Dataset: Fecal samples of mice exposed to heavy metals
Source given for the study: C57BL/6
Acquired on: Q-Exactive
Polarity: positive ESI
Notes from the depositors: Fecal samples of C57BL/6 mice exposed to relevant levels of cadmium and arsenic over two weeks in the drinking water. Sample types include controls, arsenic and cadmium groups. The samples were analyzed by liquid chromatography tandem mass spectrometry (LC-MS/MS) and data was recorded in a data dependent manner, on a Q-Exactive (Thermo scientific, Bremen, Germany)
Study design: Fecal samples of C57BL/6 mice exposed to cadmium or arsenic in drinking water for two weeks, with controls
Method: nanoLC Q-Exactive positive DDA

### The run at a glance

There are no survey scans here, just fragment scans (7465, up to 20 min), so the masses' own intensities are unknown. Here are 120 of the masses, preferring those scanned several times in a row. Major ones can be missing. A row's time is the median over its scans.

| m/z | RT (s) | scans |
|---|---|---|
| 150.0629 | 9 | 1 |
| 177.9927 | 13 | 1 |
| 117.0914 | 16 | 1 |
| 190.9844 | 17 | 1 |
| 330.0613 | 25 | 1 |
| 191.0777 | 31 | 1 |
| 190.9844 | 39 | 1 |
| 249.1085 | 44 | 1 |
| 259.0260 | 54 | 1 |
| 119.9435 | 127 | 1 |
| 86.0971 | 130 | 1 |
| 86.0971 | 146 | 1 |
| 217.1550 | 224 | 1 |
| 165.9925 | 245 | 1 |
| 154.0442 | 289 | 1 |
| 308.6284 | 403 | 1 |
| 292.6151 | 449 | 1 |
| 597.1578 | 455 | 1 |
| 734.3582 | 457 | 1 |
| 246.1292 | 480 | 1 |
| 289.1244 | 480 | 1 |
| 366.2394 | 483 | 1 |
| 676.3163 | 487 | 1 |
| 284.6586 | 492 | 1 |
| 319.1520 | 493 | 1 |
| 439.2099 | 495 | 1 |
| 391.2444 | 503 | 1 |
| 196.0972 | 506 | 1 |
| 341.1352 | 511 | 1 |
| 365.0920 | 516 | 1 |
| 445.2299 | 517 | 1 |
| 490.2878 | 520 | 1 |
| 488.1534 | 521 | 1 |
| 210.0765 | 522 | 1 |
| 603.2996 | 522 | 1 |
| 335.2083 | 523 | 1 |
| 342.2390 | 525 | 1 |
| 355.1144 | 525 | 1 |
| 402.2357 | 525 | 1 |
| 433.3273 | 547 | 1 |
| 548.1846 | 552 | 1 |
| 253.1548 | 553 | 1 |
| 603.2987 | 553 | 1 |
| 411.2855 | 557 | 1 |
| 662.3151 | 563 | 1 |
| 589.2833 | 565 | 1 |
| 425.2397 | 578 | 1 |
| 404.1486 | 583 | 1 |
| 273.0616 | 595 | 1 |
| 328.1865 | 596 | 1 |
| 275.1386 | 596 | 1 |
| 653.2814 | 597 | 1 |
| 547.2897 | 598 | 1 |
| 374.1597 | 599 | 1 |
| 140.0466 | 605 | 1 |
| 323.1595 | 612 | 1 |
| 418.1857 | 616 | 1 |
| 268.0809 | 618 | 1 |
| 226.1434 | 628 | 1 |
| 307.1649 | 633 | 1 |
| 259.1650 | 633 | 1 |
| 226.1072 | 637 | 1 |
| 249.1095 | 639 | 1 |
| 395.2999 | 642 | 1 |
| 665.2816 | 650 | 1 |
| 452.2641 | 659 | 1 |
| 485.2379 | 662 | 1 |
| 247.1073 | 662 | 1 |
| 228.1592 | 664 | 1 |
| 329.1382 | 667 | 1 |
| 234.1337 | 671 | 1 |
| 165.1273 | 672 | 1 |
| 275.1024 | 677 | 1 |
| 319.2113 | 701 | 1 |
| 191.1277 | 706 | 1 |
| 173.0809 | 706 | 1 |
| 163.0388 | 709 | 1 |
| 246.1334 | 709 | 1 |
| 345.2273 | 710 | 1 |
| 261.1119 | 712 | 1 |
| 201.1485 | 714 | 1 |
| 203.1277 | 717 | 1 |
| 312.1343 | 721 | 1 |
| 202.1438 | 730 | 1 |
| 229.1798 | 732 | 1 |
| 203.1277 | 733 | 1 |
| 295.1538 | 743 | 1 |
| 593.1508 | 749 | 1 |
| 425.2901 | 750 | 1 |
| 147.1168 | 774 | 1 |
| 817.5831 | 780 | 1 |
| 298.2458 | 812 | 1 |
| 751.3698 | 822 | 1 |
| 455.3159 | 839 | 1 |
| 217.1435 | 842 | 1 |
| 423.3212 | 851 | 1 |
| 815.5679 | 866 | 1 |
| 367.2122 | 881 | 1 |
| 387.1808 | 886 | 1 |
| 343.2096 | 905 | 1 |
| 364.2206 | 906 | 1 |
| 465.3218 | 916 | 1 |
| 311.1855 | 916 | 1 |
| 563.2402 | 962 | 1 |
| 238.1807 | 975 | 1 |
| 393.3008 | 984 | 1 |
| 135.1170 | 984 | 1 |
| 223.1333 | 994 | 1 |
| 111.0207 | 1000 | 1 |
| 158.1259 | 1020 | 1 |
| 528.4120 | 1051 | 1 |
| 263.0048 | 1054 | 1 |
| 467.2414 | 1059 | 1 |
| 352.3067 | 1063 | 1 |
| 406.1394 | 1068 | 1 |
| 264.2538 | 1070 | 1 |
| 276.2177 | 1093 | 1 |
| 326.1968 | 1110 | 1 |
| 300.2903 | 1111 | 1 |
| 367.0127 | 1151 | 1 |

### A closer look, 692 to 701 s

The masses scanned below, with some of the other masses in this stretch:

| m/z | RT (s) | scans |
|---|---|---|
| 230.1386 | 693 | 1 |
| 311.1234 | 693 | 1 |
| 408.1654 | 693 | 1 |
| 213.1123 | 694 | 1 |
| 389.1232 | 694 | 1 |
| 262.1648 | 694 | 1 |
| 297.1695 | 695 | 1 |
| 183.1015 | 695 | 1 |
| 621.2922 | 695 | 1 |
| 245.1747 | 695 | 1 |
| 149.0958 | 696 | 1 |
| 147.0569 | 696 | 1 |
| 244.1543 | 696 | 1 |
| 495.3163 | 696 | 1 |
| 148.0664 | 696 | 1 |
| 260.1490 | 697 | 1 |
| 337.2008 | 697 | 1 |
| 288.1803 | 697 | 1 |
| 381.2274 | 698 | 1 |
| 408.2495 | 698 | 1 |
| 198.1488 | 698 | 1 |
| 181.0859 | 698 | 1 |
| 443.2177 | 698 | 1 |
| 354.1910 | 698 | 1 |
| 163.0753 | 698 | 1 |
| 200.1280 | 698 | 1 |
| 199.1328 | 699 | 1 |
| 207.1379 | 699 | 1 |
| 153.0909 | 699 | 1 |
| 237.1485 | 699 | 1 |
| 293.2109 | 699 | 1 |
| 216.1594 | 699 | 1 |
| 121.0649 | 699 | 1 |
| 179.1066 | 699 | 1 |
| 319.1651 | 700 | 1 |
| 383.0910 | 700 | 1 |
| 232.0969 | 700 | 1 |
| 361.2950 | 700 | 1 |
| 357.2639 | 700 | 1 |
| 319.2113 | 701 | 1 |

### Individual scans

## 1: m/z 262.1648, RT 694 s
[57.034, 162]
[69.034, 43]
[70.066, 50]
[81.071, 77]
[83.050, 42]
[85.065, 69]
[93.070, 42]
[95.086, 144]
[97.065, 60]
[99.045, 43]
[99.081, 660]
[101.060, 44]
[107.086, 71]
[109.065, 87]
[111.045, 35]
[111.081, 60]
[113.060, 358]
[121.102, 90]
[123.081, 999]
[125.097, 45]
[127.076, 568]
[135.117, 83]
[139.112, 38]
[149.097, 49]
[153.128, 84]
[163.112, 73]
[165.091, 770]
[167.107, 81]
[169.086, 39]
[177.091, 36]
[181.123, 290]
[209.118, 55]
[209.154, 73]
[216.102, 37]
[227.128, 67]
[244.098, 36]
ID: Ion C12H24NO5+, likely [M+NH4]+ of C12H20O5; structure open.
Annotated peaks: 57.034 C3H5O+; 69.034 C4H5O+; 81.071 C6H9+; 83.050 C5H7O+; 85.065 C5H9O+; 93.070 C7H9+; 95.086 C7H11+; 97.065 C6H9O+; 99.045 C5H7O2+; 99.081 C6H11O+; 101.060 C5H9O2+; 107.086 C8H11+; 109.065 C7H9O+; 111.081 C7H11O+; 113.060 C6H9O2+; 121.102 C9H13+; 123.081 C8H11O+; 125.097 C8H13O+; 127.076 C7H11O2+; 135.117 C10H15+; 149.097 C10H13O+; 153.128 C10H17O+; 163.112 C11H15O+; 165.091 C10H13O2+; 167.107 C10H15O2+; 181.123 C11H17O2+; 209.118 C12H17O3+ (2 H2O + NH3 lost); 227.128 C12H19O4+ (H2O + NH3 lost)

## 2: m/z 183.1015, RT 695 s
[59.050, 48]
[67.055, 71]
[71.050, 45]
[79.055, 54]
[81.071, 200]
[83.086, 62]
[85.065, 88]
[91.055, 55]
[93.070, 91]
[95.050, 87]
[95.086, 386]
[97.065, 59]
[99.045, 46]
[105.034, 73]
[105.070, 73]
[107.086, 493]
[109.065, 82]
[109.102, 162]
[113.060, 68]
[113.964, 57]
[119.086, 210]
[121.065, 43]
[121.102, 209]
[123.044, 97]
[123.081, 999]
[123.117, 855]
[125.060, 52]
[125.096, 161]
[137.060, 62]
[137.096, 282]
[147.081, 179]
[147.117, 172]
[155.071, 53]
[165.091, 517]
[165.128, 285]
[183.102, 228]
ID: Ion formula C10H15O3+; adduct and structure open.
Annotated peaks: 59.050 C3H7O+; 67.055 C5H7+; 71.050 C4H7O+; 79.055 C6H7+; 81.071 C6H9+; 83.086 C6H11+; 85.065 C5H9O+ (C5H6O2 lost); 91.055 C7H7+ (C3H8O3 lost); 93.070 C7H9+ (C3H6O3 lost); 95.050 C6H7O+ (C4H8O2 lost); 95.086 C7H11+ (C3H4O3 lost); 97.065 C6H9O+ (C4H6O2 lost); 99.045 C5H7O2+ (C5H8O lost); 105.034 C7H5O+; 105.070 C8H9+ (C2H6O3 lost); 107.086 C8H11+ (C2H4O3 lost); 109.065 C7H9O+ (C3H6O2 lost); 109.102 C8H13+ (C2H2O3 lost); 113.060 C6H9O2+ (C4H6O lost); 119.086 C9H11+ (CH2O2 + H2O lost); 121.065 C8H9O+ (C2H6O2 lost); 121.102 C9H13+ (CH2O3 lost); 123.044 C7H7O2+ (C3H8O lost); 123.081 C8H11O+ (C2H4O2 lost); 125.060 C7H9O2+ (C3H6O lost); 125.096 C8H13O+ (C2H2O2 lost); 137.060 C8H9O2+ (C2H6O lost); 137.096 C9H13O+ (CH2O2 lost); 147.081 C10H11O+ (2 H2O lost); 155.071 C8H11O3+ (C2H4 lost); 165.091 C10H13O2+ (H2O lost); 183.102 C10H15O3+ (precursor)

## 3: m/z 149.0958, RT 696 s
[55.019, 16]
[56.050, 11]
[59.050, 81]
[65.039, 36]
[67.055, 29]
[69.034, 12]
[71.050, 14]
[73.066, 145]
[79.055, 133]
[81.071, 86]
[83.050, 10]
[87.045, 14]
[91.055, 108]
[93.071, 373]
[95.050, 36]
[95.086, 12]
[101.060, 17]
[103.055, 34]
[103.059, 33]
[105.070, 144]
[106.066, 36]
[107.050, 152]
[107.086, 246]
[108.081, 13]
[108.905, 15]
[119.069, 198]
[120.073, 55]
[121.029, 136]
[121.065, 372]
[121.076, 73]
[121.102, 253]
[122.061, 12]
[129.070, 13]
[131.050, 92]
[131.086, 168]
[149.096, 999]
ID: Ion formula C10H13O+; adduct and structure open.
Annotated peaks: 55.019 C3H3O+ (C7H10 lost); 59.050 C3H7O+ (C7H6 lost); 65.039 C5H5+ (C5H8O lost); 67.055 C5H7+ (C5H6O lost); 73.066 C4H9O+ (C6H4 lost); 79.055 C6H7+ (C4H6O lost); 81.071 C6H9+ (C4H4O lost); 91.055 C7H7+ (C3H6O lost); 93.071 C7H9+ (C3H4O lost); 95.050 C6H7O+ (C4H6 lost); 103.055 C8H7+ (C2H6O lost); 105.070 C8H9+ (C2H4O lost); 107.050 C7H7O+ (C3H6 lost); 107.086 C8H11+ (C2H2O lost); 121.065 C8H9O+ (C2H4 lost); 121.102 C9H13+ (CO lost); 131.086 C10H11+ (H2O lost); 149.096 C10H13O+ (precursor)

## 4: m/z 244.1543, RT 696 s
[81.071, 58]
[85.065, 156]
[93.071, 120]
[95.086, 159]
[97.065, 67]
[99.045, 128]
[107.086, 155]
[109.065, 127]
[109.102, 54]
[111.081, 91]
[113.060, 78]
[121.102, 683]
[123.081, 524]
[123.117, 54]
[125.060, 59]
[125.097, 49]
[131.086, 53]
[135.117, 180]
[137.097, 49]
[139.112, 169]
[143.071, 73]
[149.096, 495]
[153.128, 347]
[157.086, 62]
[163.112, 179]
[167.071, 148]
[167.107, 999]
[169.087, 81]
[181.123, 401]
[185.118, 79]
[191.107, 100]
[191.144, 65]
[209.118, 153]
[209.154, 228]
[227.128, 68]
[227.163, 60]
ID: Ion formula C12H22NO4+; adduct and structure open.
Annotated peaks: 81.071 C6H9+; 85.065 C5H9O+; 93.071 C7H9+; 95.086 C7H11+; 97.065 C6H9O+; 99.045 C5H7O2+; 107.086 C8H11+; 109.065 C7H9O+; 109.102 C8H13+; 111.081 C7H11O+; 113.060 C6H9O2+; 121.102 C9H13+; 123.081 C8H11O+; 123.117 C9H15+; 125.060 C7H9O2+; 125.097 C8H13O+; 131.086 C10H11+; 135.117 C10H15+; 137.097 C9H13O+; 139.112 C9H15O+; 143.071 C7H11O3+; 149.096 C10H13O+; 153.128 C10H17O+ (C2H5NO3 lost); 157.086 C8H13O3+ (C4H9NO lost); 163.112 C11H15O+; 167.071 C9H11O3+; 167.107 C10H15O2+ (C2H7NO2 lost); 169.087 C9H13O3+ (C3H9NO lost); 181.123 C11H17O2+ (CH5NO2 lost); 185.118 C10H17O3+ (C2H5NO lost); 191.107 C12H15O2+ (2 H2O + NH3 lost); 209.118 C12H17O3+ (H2O + NH3 lost); 227.128 C12H19O4+ (NH3 lost)

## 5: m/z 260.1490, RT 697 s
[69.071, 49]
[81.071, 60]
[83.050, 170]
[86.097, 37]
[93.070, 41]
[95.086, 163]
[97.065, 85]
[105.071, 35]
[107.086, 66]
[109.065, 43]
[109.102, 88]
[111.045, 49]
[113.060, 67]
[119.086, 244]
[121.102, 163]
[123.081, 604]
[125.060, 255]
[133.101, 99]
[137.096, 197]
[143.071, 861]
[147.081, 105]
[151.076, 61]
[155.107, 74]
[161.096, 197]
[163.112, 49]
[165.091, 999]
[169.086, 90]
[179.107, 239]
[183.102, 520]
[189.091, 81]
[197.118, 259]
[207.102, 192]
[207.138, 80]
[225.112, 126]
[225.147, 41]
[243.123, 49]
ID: Ion formula C12H22NO5+; adduct and structure open.
Annotated peaks: 69.071 C5H9+; 81.071 C6H9+; 83.050 C5H7O+; 93.070 C7H9+; 95.086 C7H11+; 97.065 C6H9O+; 107.086 C8H11+; 109.065 C7H9O+; 109.102 C8H13+; 111.045 C6H7O2+; 113.060 C6H9O2+; 119.086 C9H11+; 121.102 C9H13+; 123.081 C8H11O+; 125.060 C7H9O2+; 133.101 C10H13+; 137.096 C9H13O+; 143.071 C7H11O3+; 147.081 C10H11O+; 151.076 C9H11O2+; 155.107 C9H15O2+; 161.096 C11H13O+; 163.112 C11H15O+; 165.091 C10H13O2+; 169.086 C9H13O3+ (C3H9NO2 lost); 179.107 C11H15O2+; 183.102 C10H15O3+ (C2H7NO2 lost); 189.091 C12H13O2+; 197.118 C11H17O3+ (CH5NO2 lost); 207.102 C12H15O3+ (2 H2O + NH3 lost); 225.112 C12H17O4+ (H2O + NH3 lost); 243.123 C12H19O5+ (NH3 lost)

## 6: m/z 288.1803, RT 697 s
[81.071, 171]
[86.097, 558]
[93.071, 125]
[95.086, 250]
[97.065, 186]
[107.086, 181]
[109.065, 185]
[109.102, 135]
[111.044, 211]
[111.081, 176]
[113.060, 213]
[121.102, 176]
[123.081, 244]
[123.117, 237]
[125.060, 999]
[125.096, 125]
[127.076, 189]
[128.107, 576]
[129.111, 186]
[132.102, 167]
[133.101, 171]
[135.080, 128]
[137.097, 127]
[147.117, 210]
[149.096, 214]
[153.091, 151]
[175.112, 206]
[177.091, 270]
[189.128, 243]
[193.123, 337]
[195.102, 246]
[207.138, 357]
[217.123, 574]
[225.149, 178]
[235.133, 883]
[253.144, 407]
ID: Ion formula C14H26NO5+; adduct and structure open.
Annotated peaks: 81.071 C6H9+; 93.071 C7H9+; 95.086 C7H11+; 97.065 C6H9O+; 107.086 C8H11+; 109.065 C7H9O+; 109.102 C8H13+; 111.044 C6H7O2+; 111.081 C7H11O+; 113.060 C6H9O2+; 121.102 C9H13+; 123.081 C8H11O+; 123.117 C9H15+; 125.060 C7H9O2+; 125.096 C8H13O+; 127.076 C7H11O2+; 133.101 C10H13+; 135.080 C9H11O+; 137.097 C9H13O+; 147.117 C11H15+; 149.096 C10H13O+; 153.091 C9H13O2+; 175.112 C12H15O+; 177.091 C11H13O2+; 189.128 C13H17O+; 193.123 C12H17O2+; 195.102 C11H15O3+; 207.138 C13H19O2+; 217.123 C14H17O2+; 225.149 C13H21O3+ (CH5NO2 lost); 235.133 C14H19O3+ (2 H2O + NH3 lost); 253.144 C14H21O4+ (H2O + NH3 lost)

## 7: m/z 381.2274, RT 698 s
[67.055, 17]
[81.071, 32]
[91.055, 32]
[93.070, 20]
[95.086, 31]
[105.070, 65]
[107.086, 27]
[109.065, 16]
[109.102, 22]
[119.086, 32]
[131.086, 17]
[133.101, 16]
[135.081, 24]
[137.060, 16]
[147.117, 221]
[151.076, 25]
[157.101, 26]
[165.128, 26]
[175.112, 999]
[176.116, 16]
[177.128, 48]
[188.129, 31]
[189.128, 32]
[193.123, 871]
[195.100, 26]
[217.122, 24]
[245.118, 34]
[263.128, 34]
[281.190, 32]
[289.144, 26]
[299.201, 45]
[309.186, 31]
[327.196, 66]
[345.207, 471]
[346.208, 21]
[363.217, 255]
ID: Ion formula C21H33O6+; adduct and structure open.
Annotated peaks: 105.070 C8H9+; 147.117 C11H15+; 175.112 C12H15O+; 177.128 C12H17O+; 193.123 C12H17O2+; 299.201 C20H27O2+; 327.196 C21H27O3+ (3 H2O lost); 345.207 C21H29O4+ (2 H2O lost); 363.217 C21H31O5+ (H2O lost)

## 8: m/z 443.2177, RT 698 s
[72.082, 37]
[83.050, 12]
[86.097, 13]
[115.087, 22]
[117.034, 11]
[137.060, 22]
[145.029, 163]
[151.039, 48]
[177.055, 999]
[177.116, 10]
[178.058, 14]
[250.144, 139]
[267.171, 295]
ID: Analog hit: Diferuloyl putrescine | COc1cc(C=CC(=O)NCCCCNC(=O)C=Cc2ccc(O)c(OC)c2)ccc1O | [M+H]+ | delta +2.0157 | +H2. Formula C24H30N2O6, [M+H]+. Suggests two more hydrogens (a reduced form). The scaffold is a hypothesis.
Annotated peaks: 115.087 C5H11N2O+; 117.034 C8H5O+; 145.029 C9H5O2+; 177.055 C10H9O3+; 250.144 C14H20NO3+; 267.171 C14H23N2O3+

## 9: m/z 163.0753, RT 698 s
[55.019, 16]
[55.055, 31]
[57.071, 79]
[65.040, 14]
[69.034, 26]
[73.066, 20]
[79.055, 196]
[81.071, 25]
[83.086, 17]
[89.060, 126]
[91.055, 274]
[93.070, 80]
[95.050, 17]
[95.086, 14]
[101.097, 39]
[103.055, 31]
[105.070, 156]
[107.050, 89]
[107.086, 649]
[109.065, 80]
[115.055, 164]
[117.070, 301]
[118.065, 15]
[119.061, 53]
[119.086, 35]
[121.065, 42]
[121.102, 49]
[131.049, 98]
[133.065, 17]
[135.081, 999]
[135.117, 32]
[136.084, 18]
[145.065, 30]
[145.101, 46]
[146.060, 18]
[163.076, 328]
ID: Ion formula C10H11O2+; adduct and structure open.
Annotated peaks: 79.055 C6H7+ (C4H4O2 lost); 91.055 C7H7+ (C3H4O2 lost); 93.070 C7H9+ (C3H2O2 lost); 105.070 C8H9+ (C2H2O2 lost); 107.050 C7H7O+ (C3H4O lost); 107.086 C8H11+ (C2O2 lost); 109.065 C7H9O+ (C3H2O lost); 115.055 C9H7+ (CH4O2 lost); 117.070 C9H9+ (CH2O2 lost); 121.065 C8H9O+ (C2H2O lost); 131.049 C9H7O+ (CH4O lost); 135.081 C9H11O+ (CO lost); 163.076 C10H11O2+ (precursor)

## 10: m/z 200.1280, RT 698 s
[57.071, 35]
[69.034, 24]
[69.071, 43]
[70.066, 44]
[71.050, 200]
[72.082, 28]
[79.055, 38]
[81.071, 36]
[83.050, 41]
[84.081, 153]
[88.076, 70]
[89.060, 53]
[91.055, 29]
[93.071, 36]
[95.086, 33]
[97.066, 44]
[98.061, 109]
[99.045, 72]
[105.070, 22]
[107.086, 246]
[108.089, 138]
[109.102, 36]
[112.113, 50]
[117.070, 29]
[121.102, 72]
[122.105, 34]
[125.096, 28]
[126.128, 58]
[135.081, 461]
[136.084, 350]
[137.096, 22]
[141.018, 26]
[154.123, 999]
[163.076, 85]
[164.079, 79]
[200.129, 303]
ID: Ion formula C10H18NO3+; adduct and structure open.
Annotated peaks: 69.071 C5H9+; 70.066 C4H8N+; 71.050 C4H7O+; 83.050 C5H7O+; 84.081 C5H10N+; 88.076 C4H10NO+; 89.060 C4H9O2+; 97.066 C6H9O+; 98.061 C5H8NO+; 99.045 C5H7O2+; 107.086 C8H11+ (C2H7NO3 lost); 112.113 C7H14N+ (C3H4O3 lost); 121.102 C9H13+ (CH5NO3 lost); 126.128 C8H16N+ (C2H2O3 lost); 135.081 C9H11O+; 154.123 C9H16NO+ (CH2O2 lost); 200.129 C10H18NO3+ (precursor)

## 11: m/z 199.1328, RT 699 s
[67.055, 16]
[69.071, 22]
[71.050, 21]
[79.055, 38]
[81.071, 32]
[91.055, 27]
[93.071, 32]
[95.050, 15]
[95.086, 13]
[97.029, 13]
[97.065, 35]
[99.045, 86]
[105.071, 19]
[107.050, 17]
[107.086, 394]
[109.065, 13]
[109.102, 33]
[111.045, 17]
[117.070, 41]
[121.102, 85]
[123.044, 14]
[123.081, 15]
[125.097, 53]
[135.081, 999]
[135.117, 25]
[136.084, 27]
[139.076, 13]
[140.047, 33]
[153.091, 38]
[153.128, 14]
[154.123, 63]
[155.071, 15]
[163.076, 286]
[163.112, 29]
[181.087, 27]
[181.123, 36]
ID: Ion formula C11H19O3+; adduct and structure open.
Annotated peaks: 99.045 C5H7O2+; 107.086 C8H11+ (C3H8O3 lost); 117.070 C9H9+; 121.102 C9H13+ (C2H6O3 lost); 125.097 C8H13O+ (C3H6O2 lost); 135.081 C9H11O+

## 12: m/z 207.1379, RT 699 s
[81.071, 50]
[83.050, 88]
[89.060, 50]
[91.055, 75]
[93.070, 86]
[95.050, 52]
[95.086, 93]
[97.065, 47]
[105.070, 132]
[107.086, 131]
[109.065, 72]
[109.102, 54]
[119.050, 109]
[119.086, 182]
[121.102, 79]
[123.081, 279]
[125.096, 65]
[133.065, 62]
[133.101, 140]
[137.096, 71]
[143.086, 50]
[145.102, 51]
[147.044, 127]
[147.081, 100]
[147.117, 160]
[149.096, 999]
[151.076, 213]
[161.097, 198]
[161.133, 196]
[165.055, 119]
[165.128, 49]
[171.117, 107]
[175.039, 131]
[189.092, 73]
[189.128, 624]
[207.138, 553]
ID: Ion formula C13H19O2+; adduct and structure open.
Annotated peaks: 81.071 C6H9+; 83.050 C5H7O+; 91.055 C7H7+; 93.070 C7H9+; 95.050 C6H7O+; 95.086 C7H11+; 97.065 C6H9O+; 105.070 C8H9+; 107.086 C8H11+; 109.065 C7H9O+ (C6H10O lost); 109.102 C8H13+ (C5H6O2 lost); 119.050 C8H7O+ (C5H12O lost); 119.086 C9H11+ (C4H8O2 lost); 121.102 C9H13+ (C4H6O2 lost); 123.081 C8H11O+ (C5H8O lost); 125.096 C8H13O+ (C5H6O lost); 133.065 C9H9O+ (C4H10O lost); 133.101 C10H13+ (C3H6O2 lost); 137.096 C9H13O+ (C4H6O lost); 143.086 C11H11+; 145.102 C11H13+ (C2H6O2 lost); 147.081 C10H11O+ (C3H8O lost); 147.117 C11H15+ (C2H4O2 lost); 149.096 C10H13O+ (C3H6O lost); 151.076 C9H11O2+ (C4H8 lost); 161.097 C11H13O+ (C2H6O lost); 161.133 C12H17+ (CH2O2 lost); 165.128 C11H17O+ (C2H2O lost); 171.117 C13H15+ (2 H2O lost); 189.128 C13H17O+ (H2O lost); 207.138 C13H19O2+ (precursor)

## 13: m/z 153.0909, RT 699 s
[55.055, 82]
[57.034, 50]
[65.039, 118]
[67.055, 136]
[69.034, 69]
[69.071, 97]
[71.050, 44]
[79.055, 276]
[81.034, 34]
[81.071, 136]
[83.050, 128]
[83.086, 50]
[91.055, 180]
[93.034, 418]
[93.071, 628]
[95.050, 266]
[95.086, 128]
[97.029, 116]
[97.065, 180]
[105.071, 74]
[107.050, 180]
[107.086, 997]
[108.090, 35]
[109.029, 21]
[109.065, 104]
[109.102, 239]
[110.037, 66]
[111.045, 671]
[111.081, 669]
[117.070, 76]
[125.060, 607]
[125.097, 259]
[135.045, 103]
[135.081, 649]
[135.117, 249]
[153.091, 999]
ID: Ion formula C9H13O2+; adduct and structure open.
Annotated peaks: 55.055 C4H7+ (C5H6O2 lost); 57.034 C3H5O+ (C6H8O lost); 65.039 C5H5+ (C4H8O2 lost); 67.055 C5H7+ (C4H6O2 lost); 69.034 C4H5O+ (C5H8O lost); 69.071 C5H9+ (C4H4O2 lost); 71.050 C4H7O+ (C5H6O lost); 79.055 C6H7+ (C3H6O2 lost); 81.071 C6H9+ (C3H4O2 lost); 83.050 C5H7O+ (C4H6O lost); 83.086 C6H11+ (C3H2O2 lost); 91.055 C7H7+ (C2H6O2 lost); 93.034 C6H5O+ (C3H8O lost); 93.071 C7H9+ (C2H4O2 lost); 95.050 C6H7O+ (C3H6O lost); 95.086 C7H11+ (C2H2O2 lost); 97.029 C5H5O2+ (C4H8 lost); 97.065 C6H9O+ (C3H4O lost); 105.071 C8H9+ (CH4O2 lost); 107.050 C7H7O+ (C2H6O lost); 107.086 C8H11+ (CH2O2 lost); 109.065 C7H9O+ (C2H4O lost); 109.102 C8H13+ (CO2 lost); 111.045 C6H7O2+ (C3H6 lost); 111.081 C7H11O+ (C2H2O lost); 117.070 C9H9+ (2 H2O lost); 125.060 C7H9O2+ (C2H4 lost); 125.097 C8H13O+ (CO lost); 135.081 C9H11O+ (H2O lost); 153.091 C9H13O2+ (precursor)

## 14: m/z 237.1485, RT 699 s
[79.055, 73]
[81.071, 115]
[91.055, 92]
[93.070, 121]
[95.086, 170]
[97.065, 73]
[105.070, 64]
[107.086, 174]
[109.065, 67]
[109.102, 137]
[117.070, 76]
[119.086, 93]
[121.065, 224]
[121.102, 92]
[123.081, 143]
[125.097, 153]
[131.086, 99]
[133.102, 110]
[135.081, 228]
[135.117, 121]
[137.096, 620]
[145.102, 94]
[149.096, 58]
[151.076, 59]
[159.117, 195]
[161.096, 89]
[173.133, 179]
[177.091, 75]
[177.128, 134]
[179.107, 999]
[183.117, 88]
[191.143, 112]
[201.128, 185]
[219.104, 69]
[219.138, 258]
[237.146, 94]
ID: Ion formula C14H21O3+; adduct and structure open.
Annotated peaks: 79.055 C6H7+; 81.071 C6H9+; 91.055 C7H7+; 93.070 C7H9+; 95.086 C7H11+; 97.065 C6H9O+; 105.070 C8H9+; 107.086 C8H11+; 109.065 C7H9O+; 109.102 C8H13+; 117.070 C9H9+; 119.086 C9H11+; 121.065 C8H9O+; 121.102 C9H13+; 123.081 C8H11O+; 125.097 C8H13O+; 131.086 C10H11+; 133.102 C10H13+; 135.081 C9H11O+; 135.117 C10H15+; 137.096 C9H13O+; 145.102 C11H13+ (C3H8O3 lost); 149.096 C10H13O+ (C4H8O2 lost); 151.076 C9H11O2+ (C5H10O lost); 159.117 C12H15+ (C2H6O3 lost); 161.096 C11H13O+ (C3H8O2 lost); 173.133 C13H17+ (CH2O2 + H2O lost); 177.091 C11H13O2+ (C3H8O lost); 177.128 C12H17O+ (C2H4O2 lost); 179.107 C11H15O2+ (C3H6O lost); 183.117 C14H15+ (3 H2O lost); 191.143 C13H19O+ (CH2O2 lost); 201.128 C14H17O+ (2 H2O lost); 219.138 C14H19O2+ (H2O lost)

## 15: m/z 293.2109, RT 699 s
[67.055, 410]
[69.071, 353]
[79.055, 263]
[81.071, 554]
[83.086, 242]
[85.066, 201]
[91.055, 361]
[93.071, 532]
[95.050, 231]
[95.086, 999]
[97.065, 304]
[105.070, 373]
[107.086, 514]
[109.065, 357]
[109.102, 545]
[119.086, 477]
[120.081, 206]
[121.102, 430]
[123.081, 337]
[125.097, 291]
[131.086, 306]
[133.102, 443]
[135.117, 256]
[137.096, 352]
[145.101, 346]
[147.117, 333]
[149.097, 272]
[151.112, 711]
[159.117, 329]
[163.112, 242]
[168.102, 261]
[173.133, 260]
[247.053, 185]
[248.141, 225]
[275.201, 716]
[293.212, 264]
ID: Formula only (level 4): ion C18H29O3+; adduct uncertain.
Annotated peaks: 67.055 C5H7+; 69.071 C5H9+; 79.055 C6H7+; 81.071 C6H9+; 83.086 C6H11+; 85.066 C5H9O+; 91.055 C7H7+; 93.071 C7H9+; 95.050 C6H7O+; 95.086 C7H11+; 97.065 C6H9O+; 105.070 C8H9+; 107.086 C8H11+; 109.065 C7H9O+; 109.102 C8H13+; 119.086 C9H11+; 121.102 C9H13+; 123.081 C8H11O+; 125.097 C8H13O+; 131.086 C10H11+; 133.102 C10H13+; 135.117 C10H15+; 137.096 C9H13O+; 145.101 C11H13+; 147.117 C11H15+; 149.097 C10H13O+; 151.112 C10H15O+; 159.117 C12H15+; 163.112 C11H15O+; 173.133 C13H17+; 275.201 C18H27O2+ (H2O lost); 293.212 C18H29O3+ (precursor)

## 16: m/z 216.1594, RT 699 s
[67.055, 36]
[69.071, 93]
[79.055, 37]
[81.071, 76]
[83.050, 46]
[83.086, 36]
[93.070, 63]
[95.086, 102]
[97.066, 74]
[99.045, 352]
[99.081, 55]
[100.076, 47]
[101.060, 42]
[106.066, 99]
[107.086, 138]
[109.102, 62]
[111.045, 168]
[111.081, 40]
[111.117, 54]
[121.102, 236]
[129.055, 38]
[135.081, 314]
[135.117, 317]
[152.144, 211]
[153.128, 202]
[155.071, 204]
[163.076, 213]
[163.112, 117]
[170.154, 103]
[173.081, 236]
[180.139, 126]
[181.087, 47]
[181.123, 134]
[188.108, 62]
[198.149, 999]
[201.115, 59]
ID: Ion C11H22NO3+, likely [M+H]+ of C11H21NO3; structure open.
Annotated peaks: 69.071 C5H9+; 81.071 C6H9+; 83.050 C5H7O+; 93.070 C7H9+; 95.086 C7H11+; 97.066 C6H9O+; 99.045 C5H7O2+; 99.081 C6H11O+; 100.076 C5H10NO+; 101.060 C5H9O2+; 106.066 C7H8N+; 107.086 C8H11+; 109.102 C8H13+; 111.045 C6H7O2+; 111.081 C7H11O+; 111.117 C8H15+; 121.102 C9H13+; 135.081 C9H11O+; 135.117 C10H15+; 152.144 C10H18N+ (CH2O2 + H2O lost); 153.128 C10H17O+ (CH5NO2 lost); 163.112 C11H15O+ (2 H2O + NH3 lost); 170.154 C10H20NO+ (CH2O2 lost); 180.139 C11H18NO+ (2 H2O lost); 181.123 C11H17O2+ (H2O + NH3 lost); 198.149 C11H20NO2+ (H2O lost)

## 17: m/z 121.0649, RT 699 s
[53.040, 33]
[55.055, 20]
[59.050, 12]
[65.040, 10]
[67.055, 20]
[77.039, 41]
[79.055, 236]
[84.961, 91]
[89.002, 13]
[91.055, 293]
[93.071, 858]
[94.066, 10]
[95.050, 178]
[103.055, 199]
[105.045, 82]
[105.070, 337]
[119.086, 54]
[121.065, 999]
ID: Ion formula C8H9O+; adduct and structure open. Class: Benzene and substituted derivatives.
Annotated peaks: 77.039 C6H5+ (C2H4O lost); 79.055 C6H7+ (C2H2O lost); 91.055 C7H7+ (CH2O lost); 93.071 C7H9+ (CO lost); 95.050 C6H7O+ (C2H2 lost); 103.055 C8H7+ (H2O lost); 121.065 C8H9O+ (precursor)

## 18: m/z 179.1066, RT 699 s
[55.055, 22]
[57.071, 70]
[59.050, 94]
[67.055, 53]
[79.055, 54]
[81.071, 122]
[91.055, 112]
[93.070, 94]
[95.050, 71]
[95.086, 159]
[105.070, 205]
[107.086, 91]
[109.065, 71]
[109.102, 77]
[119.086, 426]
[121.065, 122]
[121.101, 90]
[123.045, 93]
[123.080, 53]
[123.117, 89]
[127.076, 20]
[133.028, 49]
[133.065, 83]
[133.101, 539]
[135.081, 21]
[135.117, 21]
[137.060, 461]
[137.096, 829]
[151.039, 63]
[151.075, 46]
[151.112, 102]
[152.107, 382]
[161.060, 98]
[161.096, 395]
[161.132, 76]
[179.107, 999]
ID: Ion formula C11H15O2+; adduct and structure open.
Annotated peaks: 57.071 C4H9+; 59.050 C3H7O+; 67.055 C5H7+; 79.055 C6H7+; 81.071 C6H9+ (C5H6O2 lost); 91.055 C7H7+ (C4H8O2 lost); 93.070 C7H9+ (C4H6O2 lost); 95.050 C6H7O+ (C5H8O lost); 95.086 C7H11+ (C4H4O2 lost); 105.070 C8H9+ (C3H6O2 lost); 107.086 C8H11+ (C3H4O2 lost); 109.065 C7H9O+ (C4H6O lost); 109.102 C8H13+ (C3H2O2 lost); 119.086 C9H11+ (C2H4O2 lost); 121.065 C8H9O+ (C3H6O lost); 121.101 C9H13+ (C2H2O2 lost); 123.045 C7H7O2+ (C4H8 lost); 123.080 C8H11O+ (C3H4O lost); 123.117 C9H15+ (C2O2 lost); 133.065 C9H9O+ (C2H6O lost); 133.101 C10H13+ (CH2O2 lost); 137.060 C8H9O2+ (C3H6 lost); 137.096 C9H13O+ (C2H2O lost); 151.075 C9H11O2+ (C2H4 lost); 151.112 C10H15O+ (CO lost); 161.096 C11H13O+ (H2O lost); 179.107 C11H15O2+ (precursor)

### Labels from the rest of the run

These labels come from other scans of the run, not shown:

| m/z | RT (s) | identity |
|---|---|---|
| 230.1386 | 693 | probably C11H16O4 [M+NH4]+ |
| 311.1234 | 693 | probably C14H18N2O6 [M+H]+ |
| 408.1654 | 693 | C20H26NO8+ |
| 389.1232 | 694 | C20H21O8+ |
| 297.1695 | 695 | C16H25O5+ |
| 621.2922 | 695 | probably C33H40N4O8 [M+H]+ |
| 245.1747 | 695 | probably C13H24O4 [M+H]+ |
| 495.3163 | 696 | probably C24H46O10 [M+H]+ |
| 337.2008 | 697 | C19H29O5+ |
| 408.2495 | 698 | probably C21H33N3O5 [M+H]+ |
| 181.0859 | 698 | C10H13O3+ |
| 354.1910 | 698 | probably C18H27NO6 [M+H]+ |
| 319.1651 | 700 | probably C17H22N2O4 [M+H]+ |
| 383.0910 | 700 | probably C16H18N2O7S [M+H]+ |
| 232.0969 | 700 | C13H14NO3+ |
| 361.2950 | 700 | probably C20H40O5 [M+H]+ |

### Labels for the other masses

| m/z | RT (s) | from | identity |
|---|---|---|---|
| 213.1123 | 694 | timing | probably [M+H]+ of the molecule that gives 230.1386 (C11H16O4) |
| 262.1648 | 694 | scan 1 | probably C12H20O5 [M+NH4]+ |
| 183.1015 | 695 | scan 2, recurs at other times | C10H15O3+ (perhaps background, or a peak's tail) |
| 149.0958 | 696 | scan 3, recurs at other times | C10H13O+ (perhaps background, or a peak's tail) |
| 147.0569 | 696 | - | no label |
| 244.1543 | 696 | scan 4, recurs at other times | C12H22NO4+ (perhaps background, or a peak's tail) |
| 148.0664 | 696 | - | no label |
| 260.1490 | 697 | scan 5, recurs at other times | C12H22NO5+ (perhaps background, or a peak's tail) |
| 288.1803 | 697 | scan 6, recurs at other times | C14H26NO5+ (perhaps background, or a peak's tail) |
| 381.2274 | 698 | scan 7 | C21H33O6+ |
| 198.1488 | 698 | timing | probably [M+H-H2O]+ of the molecule that gives 216.1594 (C11H21NO3) |
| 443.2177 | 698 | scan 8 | probably C24H30N2O6 [M+H]+ |
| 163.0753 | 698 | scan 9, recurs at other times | C10H11O2+ (perhaps background, or a peak's tail) |
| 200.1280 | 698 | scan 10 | C10H18NO3+ |
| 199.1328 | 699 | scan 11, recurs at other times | C11H19O3+ (perhaps background, or a peak's tail) |
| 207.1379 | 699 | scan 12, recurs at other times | C13H19O2+ (perhaps background, or a peak's tail) |
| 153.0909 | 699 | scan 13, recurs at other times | C9H13O2+ (perhaps background, or a peak's tail) |
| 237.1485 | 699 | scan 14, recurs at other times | C14H21O3+ (perhaps background, or a peak's tail) |
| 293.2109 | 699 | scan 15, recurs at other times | C18H29O3+ (perhaps background, or a peak's tail) |
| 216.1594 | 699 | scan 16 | probably C11H21NO3 [M+H]+ |
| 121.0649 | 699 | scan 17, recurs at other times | C8H9O+ (perhaps background, or a peak's tail) |
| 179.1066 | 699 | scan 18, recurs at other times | C11H15O2+ (perhaps background, or a peak's tail) |
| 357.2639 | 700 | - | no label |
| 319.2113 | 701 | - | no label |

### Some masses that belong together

- At 693 s, 2 masses probably come from one molecule, C11H16O4: 230.1386 [M+NH4]+ and 213.1123 [M+H]+.
- At 699 s, 2 masses probably come from one molecule, C11H21NO3: 216.1594 [M+H]+ and 198.1488 [M+H-H2O]+.